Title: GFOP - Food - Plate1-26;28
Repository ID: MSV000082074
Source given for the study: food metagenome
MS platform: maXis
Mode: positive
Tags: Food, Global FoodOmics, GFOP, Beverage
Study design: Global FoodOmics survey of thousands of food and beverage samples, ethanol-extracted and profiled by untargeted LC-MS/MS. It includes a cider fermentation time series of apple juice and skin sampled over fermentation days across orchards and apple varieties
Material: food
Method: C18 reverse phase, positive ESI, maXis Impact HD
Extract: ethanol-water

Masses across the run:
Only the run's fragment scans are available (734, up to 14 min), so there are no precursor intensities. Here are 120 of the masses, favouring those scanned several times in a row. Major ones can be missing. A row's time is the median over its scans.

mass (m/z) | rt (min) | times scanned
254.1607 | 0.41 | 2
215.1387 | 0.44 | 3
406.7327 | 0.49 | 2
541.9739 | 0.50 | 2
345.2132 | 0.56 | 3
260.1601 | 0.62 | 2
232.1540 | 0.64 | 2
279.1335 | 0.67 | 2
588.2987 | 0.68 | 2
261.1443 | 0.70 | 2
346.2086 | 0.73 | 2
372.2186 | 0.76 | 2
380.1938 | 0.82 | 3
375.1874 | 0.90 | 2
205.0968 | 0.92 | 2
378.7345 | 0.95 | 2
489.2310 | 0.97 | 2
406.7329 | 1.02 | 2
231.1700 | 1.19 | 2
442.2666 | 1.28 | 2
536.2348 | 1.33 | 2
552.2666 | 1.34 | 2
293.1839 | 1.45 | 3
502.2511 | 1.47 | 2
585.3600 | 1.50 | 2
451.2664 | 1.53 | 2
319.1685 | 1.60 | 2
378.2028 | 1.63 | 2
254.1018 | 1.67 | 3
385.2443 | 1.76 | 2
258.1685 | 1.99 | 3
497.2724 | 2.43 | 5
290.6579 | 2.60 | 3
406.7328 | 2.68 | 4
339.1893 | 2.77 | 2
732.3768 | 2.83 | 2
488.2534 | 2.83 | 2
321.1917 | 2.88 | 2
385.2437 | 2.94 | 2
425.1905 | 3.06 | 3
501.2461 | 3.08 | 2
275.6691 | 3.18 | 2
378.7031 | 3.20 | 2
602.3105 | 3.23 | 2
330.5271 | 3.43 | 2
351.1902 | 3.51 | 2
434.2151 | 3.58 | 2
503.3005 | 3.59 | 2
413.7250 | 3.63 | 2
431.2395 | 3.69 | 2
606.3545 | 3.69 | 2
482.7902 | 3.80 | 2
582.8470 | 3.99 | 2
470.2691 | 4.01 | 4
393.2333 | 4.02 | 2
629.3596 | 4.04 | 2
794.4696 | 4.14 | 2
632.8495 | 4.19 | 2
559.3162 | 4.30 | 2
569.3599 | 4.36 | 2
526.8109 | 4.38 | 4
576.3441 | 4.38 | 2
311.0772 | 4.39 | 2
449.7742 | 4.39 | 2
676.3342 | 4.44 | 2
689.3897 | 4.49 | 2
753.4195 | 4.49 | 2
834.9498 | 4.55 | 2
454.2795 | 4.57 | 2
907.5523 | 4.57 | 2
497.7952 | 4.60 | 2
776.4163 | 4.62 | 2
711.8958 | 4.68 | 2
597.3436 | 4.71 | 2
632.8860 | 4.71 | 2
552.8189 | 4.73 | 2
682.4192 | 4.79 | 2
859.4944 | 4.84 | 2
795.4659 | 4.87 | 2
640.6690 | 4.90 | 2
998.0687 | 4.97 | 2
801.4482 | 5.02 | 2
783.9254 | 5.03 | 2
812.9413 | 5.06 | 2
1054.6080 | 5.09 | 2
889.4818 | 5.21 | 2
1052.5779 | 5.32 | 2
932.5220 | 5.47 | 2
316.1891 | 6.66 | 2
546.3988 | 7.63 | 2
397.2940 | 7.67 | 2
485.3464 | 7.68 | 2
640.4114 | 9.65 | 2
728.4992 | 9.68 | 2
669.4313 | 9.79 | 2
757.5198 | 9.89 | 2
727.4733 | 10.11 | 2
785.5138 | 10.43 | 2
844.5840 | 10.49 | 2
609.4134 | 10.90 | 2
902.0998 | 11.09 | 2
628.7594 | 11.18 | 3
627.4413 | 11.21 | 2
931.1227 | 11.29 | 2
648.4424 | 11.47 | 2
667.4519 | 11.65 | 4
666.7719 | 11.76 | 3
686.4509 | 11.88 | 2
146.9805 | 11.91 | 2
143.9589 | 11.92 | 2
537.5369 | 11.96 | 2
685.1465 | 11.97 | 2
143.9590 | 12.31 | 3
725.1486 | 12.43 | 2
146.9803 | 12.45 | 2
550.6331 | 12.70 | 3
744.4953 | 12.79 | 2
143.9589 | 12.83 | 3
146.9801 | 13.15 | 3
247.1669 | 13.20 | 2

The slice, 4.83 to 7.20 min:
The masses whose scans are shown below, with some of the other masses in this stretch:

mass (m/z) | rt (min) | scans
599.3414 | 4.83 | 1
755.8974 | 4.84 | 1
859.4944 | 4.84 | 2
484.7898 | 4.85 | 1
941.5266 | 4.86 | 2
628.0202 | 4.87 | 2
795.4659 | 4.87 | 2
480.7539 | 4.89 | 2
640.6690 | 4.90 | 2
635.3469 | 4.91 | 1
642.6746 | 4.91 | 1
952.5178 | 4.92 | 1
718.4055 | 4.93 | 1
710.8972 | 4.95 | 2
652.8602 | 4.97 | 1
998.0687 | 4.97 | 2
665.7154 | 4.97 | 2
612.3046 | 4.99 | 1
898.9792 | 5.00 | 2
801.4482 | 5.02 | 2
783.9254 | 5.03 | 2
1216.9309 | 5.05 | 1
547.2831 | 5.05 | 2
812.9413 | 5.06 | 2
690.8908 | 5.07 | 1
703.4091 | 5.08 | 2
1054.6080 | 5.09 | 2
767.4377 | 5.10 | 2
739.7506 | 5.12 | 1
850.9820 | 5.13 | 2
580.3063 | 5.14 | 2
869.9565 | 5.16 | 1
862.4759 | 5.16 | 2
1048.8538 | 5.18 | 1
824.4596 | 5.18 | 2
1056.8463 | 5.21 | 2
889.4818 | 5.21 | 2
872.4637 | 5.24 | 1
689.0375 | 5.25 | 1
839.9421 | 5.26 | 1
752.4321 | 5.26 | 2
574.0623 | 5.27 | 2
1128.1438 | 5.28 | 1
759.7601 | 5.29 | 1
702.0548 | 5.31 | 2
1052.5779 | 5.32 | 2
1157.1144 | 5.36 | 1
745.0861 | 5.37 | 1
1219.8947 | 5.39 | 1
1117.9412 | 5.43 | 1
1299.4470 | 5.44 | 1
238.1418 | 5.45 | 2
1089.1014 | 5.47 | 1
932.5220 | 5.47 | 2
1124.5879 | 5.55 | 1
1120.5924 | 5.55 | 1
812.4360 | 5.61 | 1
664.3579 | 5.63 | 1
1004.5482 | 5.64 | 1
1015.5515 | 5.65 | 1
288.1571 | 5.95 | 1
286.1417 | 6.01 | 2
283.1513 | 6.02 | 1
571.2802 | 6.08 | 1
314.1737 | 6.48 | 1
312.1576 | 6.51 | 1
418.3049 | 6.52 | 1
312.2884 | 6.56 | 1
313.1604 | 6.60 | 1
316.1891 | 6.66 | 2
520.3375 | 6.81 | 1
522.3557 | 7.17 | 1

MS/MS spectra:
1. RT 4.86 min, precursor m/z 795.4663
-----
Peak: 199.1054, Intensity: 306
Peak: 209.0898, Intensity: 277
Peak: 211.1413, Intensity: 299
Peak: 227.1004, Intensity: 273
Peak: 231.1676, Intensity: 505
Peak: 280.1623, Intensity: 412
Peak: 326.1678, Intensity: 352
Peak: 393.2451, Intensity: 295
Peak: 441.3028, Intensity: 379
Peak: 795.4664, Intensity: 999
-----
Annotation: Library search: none. No confident formula.

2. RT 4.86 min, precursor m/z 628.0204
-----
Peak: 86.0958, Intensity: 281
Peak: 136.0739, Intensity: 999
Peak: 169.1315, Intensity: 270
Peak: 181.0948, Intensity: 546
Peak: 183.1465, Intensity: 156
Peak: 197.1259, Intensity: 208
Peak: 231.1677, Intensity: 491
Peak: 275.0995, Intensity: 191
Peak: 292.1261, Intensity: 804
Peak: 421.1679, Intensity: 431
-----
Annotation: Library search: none. No confident formula. Low-mass fragments fit 86.0958 C5H12N+. Possible markers: 86.0958 (leucine or isoleucine immonium).

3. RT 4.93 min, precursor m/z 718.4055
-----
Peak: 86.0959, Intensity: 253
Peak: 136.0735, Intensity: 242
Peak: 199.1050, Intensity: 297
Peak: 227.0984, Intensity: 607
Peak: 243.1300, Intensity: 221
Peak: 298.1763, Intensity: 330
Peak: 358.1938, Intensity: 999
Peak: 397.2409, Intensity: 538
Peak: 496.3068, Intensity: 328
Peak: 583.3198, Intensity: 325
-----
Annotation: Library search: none. No confident formula. Low-mass fragments fit 86.0959 C5H12N+. Possible markers: 86.0959 (leucine or isoleucine immonium).

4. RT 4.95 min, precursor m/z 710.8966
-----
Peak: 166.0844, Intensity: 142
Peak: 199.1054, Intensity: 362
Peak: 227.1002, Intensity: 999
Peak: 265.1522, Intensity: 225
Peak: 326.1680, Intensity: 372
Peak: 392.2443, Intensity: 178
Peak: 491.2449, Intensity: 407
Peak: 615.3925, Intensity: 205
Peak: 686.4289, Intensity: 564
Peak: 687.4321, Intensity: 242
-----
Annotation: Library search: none. No confident formula.

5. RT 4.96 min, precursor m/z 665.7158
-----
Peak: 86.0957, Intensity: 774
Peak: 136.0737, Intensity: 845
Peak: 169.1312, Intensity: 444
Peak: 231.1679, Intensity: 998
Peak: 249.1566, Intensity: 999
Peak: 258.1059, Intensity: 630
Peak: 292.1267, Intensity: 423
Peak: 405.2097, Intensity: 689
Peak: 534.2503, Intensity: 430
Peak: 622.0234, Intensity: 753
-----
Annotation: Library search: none. No confident formula. Low-mass fragments fit 86.0957 C5H12N+. Possible markers: 86.0957 (leucine or isoleucine immonium).

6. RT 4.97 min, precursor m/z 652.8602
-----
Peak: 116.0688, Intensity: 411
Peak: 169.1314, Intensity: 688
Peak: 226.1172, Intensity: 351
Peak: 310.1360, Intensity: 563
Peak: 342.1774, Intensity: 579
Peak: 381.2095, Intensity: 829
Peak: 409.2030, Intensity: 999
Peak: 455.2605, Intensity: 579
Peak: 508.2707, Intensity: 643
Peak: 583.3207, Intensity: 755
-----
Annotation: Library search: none. No confident formula.

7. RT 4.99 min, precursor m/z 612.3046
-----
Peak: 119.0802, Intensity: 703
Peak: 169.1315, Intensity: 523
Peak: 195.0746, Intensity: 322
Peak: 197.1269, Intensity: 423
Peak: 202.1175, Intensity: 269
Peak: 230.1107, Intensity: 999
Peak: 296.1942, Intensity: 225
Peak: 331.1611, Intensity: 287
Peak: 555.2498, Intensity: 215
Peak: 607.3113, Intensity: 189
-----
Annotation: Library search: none. No confident formula.

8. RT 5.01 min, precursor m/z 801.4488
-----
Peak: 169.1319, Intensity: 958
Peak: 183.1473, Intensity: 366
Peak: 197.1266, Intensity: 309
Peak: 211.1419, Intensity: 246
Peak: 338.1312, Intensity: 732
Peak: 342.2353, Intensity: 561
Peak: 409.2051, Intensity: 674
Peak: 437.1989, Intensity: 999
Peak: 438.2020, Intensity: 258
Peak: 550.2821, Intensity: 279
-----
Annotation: Tentative composition C39H61N8O10+. This spectrum alone may not be enough to confirm it. Estimated probability 0.58.
Assigned peaks: 550.2821: C21H40N7O10+; 342.2353: C12H32N5O6+; 197.1266: C8H15N5O+•

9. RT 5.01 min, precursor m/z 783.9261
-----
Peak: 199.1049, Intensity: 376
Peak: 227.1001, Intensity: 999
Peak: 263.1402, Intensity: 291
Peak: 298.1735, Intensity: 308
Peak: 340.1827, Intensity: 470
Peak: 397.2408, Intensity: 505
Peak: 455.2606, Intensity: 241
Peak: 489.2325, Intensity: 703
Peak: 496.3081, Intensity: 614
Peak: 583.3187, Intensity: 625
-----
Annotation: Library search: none. No confident formula.

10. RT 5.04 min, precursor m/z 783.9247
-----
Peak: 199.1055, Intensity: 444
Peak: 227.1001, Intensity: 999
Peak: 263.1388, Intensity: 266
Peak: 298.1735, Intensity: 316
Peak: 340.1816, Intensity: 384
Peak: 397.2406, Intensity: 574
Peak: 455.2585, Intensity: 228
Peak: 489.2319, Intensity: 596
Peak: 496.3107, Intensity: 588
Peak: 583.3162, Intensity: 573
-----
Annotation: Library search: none. No confident formula.

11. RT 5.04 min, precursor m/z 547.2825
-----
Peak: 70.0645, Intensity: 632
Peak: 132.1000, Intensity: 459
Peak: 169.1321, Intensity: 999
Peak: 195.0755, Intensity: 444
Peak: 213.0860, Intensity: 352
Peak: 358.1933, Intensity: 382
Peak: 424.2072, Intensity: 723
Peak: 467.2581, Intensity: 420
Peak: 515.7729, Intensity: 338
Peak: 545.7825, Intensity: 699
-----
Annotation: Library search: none. No confident formula. Low-mass fragments fit 70.0645 C4H8N+. Possible markers: 70.0645 (proline immonium).

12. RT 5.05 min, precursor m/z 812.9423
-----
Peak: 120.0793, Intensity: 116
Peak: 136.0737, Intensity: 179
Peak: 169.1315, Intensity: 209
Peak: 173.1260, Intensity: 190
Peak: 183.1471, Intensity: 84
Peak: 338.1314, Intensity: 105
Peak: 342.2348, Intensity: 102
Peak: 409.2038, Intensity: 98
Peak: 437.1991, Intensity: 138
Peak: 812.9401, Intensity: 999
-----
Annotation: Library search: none. No confident formula.

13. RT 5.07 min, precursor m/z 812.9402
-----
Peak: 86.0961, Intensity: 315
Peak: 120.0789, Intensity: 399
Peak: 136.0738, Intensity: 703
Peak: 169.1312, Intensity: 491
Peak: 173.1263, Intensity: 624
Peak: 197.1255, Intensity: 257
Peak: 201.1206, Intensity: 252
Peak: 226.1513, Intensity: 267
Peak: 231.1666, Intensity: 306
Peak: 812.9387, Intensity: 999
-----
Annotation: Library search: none. No confident formula. Low-mass fragments fit 86.0961 C5H12N+. Possible markers: 86.0961 (leucine or isoleucine immonium).

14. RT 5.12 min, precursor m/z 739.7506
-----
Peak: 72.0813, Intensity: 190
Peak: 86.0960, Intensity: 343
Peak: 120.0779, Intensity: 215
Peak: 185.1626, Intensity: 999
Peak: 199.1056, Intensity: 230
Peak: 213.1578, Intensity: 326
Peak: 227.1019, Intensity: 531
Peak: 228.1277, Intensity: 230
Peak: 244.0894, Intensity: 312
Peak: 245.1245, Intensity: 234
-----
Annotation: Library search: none. No confident formula. Low-mass fragments fit 86.0960 C5H12N+, 72.0813 C4H10N+. Possible markers: 86.0960 (leucine or isoleucine immonium).

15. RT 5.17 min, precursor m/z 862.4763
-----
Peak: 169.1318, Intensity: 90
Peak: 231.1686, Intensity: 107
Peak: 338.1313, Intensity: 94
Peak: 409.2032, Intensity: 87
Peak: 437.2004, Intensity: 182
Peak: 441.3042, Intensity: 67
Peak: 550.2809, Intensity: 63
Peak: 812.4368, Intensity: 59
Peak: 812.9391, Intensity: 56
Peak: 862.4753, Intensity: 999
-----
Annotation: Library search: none. No confident formula.

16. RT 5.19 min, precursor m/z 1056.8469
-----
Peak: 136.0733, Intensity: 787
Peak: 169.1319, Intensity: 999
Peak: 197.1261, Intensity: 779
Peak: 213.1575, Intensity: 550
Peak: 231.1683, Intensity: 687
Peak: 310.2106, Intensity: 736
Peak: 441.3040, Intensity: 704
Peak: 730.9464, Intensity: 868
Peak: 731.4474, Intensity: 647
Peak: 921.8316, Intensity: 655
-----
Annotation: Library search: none. No confident formula.

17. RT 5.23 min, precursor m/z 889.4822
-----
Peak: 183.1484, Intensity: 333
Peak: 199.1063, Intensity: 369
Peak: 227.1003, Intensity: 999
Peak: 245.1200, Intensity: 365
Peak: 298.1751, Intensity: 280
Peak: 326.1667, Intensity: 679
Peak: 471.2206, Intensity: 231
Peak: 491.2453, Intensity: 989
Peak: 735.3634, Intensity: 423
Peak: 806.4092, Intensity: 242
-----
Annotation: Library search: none. No confident formula.

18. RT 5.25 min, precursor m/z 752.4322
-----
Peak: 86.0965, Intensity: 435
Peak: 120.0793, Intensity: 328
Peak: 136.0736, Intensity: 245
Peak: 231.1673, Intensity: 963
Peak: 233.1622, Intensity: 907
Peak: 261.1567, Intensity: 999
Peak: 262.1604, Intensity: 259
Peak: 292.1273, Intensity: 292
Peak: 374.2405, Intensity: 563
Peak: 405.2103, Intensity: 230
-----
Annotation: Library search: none. No confident formula. Low-mass fragments fit 86.0965 C5H12N+. Possible markers: 86.0965 (leucine or isoleucine immonium).

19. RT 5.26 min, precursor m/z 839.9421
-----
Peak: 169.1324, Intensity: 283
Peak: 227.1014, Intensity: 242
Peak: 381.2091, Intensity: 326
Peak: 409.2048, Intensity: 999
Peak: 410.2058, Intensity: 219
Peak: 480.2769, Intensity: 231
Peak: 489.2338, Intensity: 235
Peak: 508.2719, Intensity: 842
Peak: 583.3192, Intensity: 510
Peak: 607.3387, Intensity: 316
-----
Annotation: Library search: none. No confident formula.

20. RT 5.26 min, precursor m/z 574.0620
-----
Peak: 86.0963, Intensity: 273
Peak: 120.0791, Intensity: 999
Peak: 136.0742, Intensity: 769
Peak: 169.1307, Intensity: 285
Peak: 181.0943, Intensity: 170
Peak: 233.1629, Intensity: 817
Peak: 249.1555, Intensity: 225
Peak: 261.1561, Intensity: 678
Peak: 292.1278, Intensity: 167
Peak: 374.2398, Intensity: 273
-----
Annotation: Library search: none. No confident formula. Low-mass fragments fit 86.0963 C5H12N+. Possible markers: 86.0963 (leucine or isoleucine immonium).

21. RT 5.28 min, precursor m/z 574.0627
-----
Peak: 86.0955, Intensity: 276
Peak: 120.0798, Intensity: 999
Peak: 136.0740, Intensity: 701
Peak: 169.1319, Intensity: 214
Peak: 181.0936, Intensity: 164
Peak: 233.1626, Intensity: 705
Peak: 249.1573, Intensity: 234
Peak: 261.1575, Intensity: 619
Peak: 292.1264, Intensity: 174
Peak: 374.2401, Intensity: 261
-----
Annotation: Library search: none. No confident formula. Low-mass fragments fit 120.0798 C8H10N+, 86.0955 C5H12N+. Possible markers: 120.0798 (phenylalanine immonium), 86.0955 (leucine or isoleucine immonium).

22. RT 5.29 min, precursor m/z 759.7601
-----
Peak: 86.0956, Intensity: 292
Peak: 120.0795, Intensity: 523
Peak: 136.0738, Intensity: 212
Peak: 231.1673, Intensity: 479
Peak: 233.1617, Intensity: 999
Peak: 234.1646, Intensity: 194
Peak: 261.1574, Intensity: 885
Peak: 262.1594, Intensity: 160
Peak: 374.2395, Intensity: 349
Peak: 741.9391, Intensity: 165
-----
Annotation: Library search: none. No confident formula. Low-mass fragments fit 120.0795 C8H10N+, 86.0956 C5H12N+. Possible markers: 120.0795 (phenylalanine immonium), 86.0956 (leucine or isoleucine immonium).

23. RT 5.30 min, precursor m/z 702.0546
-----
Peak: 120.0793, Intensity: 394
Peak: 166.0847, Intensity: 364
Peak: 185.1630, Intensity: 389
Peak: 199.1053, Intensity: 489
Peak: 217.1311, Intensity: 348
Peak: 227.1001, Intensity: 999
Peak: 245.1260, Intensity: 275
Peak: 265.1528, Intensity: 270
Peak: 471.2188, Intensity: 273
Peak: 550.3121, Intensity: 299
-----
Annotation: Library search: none. No confident formula.

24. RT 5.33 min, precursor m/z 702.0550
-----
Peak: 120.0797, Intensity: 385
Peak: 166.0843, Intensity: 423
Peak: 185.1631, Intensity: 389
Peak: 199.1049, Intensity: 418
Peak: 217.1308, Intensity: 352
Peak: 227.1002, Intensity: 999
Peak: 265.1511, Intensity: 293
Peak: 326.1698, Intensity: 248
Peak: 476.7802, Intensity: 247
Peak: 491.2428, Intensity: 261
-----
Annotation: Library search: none. No confident formula. Low-mass fragments fit 120.0797 C8H10N+. Possible markers: 120.0797 (phenylalanine immonium).

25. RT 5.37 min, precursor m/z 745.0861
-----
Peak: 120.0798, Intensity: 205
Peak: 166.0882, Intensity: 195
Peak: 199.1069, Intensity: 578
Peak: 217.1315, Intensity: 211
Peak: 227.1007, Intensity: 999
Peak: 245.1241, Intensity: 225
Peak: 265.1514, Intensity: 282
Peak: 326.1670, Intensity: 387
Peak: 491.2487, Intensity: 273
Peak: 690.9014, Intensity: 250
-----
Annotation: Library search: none. No confident formula. Low-mass fragments fit 120.0798 C8H10N+. Possible markers: 120.0798 (phenylalanine immonium).

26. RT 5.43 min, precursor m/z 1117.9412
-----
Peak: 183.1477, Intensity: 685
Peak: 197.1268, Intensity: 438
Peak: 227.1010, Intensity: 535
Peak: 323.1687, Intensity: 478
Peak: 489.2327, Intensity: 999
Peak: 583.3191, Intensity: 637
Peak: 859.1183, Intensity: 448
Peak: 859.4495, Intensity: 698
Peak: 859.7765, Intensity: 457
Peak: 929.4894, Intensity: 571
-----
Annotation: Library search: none. No confident formula.

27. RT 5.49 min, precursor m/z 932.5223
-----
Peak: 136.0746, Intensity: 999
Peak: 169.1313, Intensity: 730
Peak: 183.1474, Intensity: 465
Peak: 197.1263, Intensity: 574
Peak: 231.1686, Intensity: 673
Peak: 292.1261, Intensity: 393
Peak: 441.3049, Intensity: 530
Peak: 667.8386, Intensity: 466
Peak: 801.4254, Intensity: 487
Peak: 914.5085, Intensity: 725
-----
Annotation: Tentative composition C46H78NO18+. Another ion of the same compound would help confirm this. Estimated probability 0.82.
Assigned peaks: 914.5085: C46H76NO17+ loss of H2O; 801.4254: C40H65O16+; 441.3049: C21H45O9+

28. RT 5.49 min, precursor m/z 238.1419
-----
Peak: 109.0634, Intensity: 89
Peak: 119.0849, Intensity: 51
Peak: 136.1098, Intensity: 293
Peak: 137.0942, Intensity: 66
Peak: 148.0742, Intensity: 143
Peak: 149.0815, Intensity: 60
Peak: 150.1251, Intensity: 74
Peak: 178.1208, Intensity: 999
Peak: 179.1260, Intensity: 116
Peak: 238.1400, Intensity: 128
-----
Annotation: Tentative composition C13H20NO3+. This scan alone may not settle the call. Some main peaks are unassigned, so the spectrum may be mixed.

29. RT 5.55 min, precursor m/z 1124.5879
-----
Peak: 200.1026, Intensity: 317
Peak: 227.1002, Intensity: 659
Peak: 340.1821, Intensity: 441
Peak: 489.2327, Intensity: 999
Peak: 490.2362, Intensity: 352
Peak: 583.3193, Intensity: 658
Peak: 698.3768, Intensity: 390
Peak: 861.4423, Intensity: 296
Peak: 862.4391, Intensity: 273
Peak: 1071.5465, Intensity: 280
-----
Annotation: Ion formula C53H90NO24+; adduct and structure open. Another ion of the same compound would help confirm this. Estimated probability 0.92.
Assigned peaks: 1071.5465: C49H85NO24+•; 862.4391: C41H68NO18+; 861.4423: C42H69O18+; 698.3768: C28H60NO18+; 489.2327: C23H37O11+; 340.1821: C25H24O+•

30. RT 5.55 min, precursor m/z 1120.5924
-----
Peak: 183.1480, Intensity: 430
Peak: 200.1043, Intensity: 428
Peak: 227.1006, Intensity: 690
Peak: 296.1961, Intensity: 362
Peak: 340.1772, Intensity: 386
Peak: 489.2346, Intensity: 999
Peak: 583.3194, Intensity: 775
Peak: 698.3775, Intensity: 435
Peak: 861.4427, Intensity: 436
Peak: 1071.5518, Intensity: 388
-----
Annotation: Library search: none. No confident formula.

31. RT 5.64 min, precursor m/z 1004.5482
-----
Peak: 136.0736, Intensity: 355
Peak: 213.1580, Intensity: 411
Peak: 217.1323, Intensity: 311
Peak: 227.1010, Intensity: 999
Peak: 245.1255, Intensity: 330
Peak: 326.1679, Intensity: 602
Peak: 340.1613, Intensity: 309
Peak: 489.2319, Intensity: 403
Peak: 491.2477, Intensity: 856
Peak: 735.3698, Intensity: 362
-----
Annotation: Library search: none. No confident formula.

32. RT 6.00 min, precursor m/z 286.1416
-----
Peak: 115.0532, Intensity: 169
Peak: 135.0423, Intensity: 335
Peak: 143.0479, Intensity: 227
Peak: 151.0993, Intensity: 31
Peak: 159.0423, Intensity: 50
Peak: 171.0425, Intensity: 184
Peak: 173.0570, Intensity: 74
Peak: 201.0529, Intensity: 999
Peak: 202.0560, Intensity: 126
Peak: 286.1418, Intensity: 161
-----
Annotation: Tentative composition C17H20NO3+. This scan alone may not settle the call. Estimated probability 0.71.
Assigned peaks: 286.1418: precursor; 201.0529: C12H9O3+ loss of C5H11N; 143.0479: C10H7O+; 115.0532: C9H7+

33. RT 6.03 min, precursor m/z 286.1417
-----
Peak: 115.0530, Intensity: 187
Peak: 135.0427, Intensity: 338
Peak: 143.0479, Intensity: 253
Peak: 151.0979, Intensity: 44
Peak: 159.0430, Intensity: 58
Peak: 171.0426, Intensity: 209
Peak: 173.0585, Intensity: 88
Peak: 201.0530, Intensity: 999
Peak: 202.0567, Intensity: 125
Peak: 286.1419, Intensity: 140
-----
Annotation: C17H19NO3, seen as [M+H]+. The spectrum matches Piperine, O=C(C=CC=Cc1ccc2c(c1)OCO2)N1CCCCC1 (MSI level 2). Class: Alkaloids and derivatives.
Assigned peaks: 286.1419: precursor; 201.0530: C12H9O3+ loss of C5H11N; 173.0585: C11H9O2+; 171.0426: C11H7O2+; 159.0430: C10H7O2+; 143.0479: C10H7O+; 135.0427: C8H7O2+; 115.0530: C9H7+

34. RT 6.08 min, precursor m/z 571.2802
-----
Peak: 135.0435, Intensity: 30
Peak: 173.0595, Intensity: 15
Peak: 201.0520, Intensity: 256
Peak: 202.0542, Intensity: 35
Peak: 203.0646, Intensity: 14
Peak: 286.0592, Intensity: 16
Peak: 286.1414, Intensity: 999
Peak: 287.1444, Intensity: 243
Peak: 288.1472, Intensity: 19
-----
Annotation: Ion formula C34H39N2O6+; adduct and structure open. Estimated probability 1.00. Likely class: Benzodioxoles.
Assigned peaks: 286.1414: C17H20NO3+

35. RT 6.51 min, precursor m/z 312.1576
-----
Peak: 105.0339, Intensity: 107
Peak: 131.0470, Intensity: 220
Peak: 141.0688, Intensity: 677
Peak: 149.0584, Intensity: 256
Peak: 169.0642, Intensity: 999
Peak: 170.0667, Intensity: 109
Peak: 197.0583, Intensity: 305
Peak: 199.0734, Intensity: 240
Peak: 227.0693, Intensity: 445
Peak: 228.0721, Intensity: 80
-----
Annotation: Ion formula C19H22NO3+; adduct and structure open. Estimated probability 1.00. Likely class: Benzodioxoles.
Assigned peaks: 227.0693: C14H11O3+ loss of C5H11N; 197.0583: C13H9O2+; 169.0642: C12H9O+; 149.0584: C9H9O2+; 141.0688: C11H9+; 105.0339: C7H5O+

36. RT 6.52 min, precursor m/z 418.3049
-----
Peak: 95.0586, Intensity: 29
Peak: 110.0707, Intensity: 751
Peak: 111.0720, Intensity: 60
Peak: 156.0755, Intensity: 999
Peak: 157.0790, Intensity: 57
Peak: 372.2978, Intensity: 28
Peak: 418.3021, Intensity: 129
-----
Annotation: C24H40N3O3+; most likely C24H39N3O3 as [M+H]+. No structure assigned. Estimated probability 0.99. Likely class: Carboxylic acids and derivatives.
Assigned peaks: 418.3021: precursor; 156.0755: C6H10N3O2+; 110.0707: C5H8N3+

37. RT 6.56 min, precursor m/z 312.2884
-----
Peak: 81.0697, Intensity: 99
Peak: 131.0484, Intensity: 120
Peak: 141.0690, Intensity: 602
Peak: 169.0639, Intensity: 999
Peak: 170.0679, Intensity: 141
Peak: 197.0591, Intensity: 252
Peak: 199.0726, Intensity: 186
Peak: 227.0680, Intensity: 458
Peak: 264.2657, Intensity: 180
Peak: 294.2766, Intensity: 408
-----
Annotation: Tentative composition C19H38NO2+.

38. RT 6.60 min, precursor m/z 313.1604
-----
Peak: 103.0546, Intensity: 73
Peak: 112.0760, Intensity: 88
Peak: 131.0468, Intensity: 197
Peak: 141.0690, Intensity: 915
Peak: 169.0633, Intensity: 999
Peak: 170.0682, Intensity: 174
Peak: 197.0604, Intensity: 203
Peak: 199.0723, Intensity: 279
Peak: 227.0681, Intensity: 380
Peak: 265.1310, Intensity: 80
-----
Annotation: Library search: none. No confident formula. Low-mass fragments fit 141.0690 C11H9+, 112.0760 C6H10NO+, 103.0546 C8H7+.

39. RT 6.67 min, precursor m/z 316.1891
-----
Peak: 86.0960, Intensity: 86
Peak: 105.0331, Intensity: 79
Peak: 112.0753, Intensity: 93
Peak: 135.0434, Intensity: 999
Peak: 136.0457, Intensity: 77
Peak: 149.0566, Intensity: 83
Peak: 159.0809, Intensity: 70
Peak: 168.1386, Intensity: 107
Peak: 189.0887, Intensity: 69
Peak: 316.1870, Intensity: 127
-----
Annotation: Likely piperettine, O=C(CCCCC=Cc1ccc2c(c1)OCO2)N1CCCCC1 (C19H25NO3, [M+H]+). Estimated probability 0.79. Likely class: Benzodioxoles.
Assigned peaks: 316.1870: precursor; 168.1386: C10H18NO+; 159.0809: C11H11O+; 135.0434: C8H7O2+; 112.0753: C6H10NO+; 105.0331: C7H5O+; 86.0960: C5H12N+
Candidates for C19H25NO3 [M+H]+, with the chance of each: 79% piperettine, O=C(CCCCC=Cc1ccc2c(c1)OCO2)N1CCCCC1; 21% none of these

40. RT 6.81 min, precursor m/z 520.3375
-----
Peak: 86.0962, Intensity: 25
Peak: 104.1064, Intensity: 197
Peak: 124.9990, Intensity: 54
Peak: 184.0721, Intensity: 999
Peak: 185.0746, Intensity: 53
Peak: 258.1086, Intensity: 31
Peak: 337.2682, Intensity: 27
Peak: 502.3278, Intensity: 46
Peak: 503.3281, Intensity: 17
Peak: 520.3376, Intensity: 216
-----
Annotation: Lipid: LPC 18:2 (C26H50NO7P, [M+H]+). Double-bond position and branching are not determined.
Assigned peaks: 520.3376: precursor; 502.3278: C26H49NO6P+ loss of H2O; 184.0721: C5H15NO4P+; 124.9990: C2H6O4P+; 104.1064: C5H14NO+

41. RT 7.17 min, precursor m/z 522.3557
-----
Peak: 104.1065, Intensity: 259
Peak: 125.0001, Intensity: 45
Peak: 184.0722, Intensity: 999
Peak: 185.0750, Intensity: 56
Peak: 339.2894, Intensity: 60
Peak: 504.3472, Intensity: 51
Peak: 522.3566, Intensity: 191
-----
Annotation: Fragments are those of a lysophosphatidylcholine. Mass fits LPC 18:1, C26H52NO7P, as [M+H]+.
Assigned peaks: 522.3566: precursor; 339.2894: C21H39O3+; 184.0722: C5H15NO4P+; 125.0001: C2H6O4P+; 104.1065: C5H14NO+

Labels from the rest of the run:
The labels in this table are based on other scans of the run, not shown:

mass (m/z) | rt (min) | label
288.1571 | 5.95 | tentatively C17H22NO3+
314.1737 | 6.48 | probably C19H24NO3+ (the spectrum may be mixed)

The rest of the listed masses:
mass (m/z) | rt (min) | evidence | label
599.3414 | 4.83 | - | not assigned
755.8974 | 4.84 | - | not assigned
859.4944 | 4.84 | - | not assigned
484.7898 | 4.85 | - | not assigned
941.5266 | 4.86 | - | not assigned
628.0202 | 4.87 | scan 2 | not assigned
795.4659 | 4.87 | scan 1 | not assigned
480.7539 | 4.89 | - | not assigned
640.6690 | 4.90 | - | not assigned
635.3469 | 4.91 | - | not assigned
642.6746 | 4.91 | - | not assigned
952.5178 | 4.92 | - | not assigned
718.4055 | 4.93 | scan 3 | not assigned
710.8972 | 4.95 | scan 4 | not assigned
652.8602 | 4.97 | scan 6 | not assigned
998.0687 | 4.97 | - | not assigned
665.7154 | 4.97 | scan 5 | not assigned
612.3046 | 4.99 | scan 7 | not assigned
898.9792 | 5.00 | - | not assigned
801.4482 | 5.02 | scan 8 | tentatively C39H61N8O10+
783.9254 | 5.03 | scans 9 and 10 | not assigned
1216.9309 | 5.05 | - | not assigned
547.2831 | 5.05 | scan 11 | not assigned
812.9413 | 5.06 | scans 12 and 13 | not assigned
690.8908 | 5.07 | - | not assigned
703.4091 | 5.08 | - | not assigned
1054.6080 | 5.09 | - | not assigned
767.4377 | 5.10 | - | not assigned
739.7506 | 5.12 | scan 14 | not assigned
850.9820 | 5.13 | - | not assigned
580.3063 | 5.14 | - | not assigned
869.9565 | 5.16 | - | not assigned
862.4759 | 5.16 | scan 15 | not assigned
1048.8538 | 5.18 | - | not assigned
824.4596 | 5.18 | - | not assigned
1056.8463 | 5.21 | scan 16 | not assigned
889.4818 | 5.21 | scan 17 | not assigned
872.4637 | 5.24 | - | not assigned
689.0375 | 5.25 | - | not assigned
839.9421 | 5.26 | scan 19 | not assigned
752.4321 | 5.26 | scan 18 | not assigned
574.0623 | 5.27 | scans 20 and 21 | not assigned
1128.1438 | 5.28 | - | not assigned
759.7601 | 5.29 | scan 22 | not assigned
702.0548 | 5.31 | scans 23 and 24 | not assigned
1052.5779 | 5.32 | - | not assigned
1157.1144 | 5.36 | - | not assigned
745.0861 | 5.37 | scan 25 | not assigned
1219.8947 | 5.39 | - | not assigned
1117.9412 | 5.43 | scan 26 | not assigned
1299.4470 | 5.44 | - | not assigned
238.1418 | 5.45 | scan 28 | tentatively C13H20NO3+ (the spectrum may be mixed)
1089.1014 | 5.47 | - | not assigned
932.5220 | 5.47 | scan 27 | tentatively C46H78NO18+
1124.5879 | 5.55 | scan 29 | probably C53H90NO24+
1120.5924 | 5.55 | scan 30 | not assigned
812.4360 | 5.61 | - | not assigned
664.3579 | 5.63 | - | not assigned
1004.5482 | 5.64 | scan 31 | not assigned
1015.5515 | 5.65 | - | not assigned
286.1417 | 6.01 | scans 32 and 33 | putatively Piperine, C17H19NO3 [M+H]+
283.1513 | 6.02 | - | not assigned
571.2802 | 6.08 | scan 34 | C34H39N2O6+
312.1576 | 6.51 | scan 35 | C19H22NO3+
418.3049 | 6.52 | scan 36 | probably C24H39N3O3 [M+H]+
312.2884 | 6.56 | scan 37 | tentatively C19H38NO2+
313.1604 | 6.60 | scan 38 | not assigned
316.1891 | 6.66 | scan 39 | likely piperettine, C19H25NO3 [M+H]+
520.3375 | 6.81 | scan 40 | LPC 18:2, C26H50NO7P [M+H]+
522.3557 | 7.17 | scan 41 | LPC 18:1, C26H52NO7P [M+H]+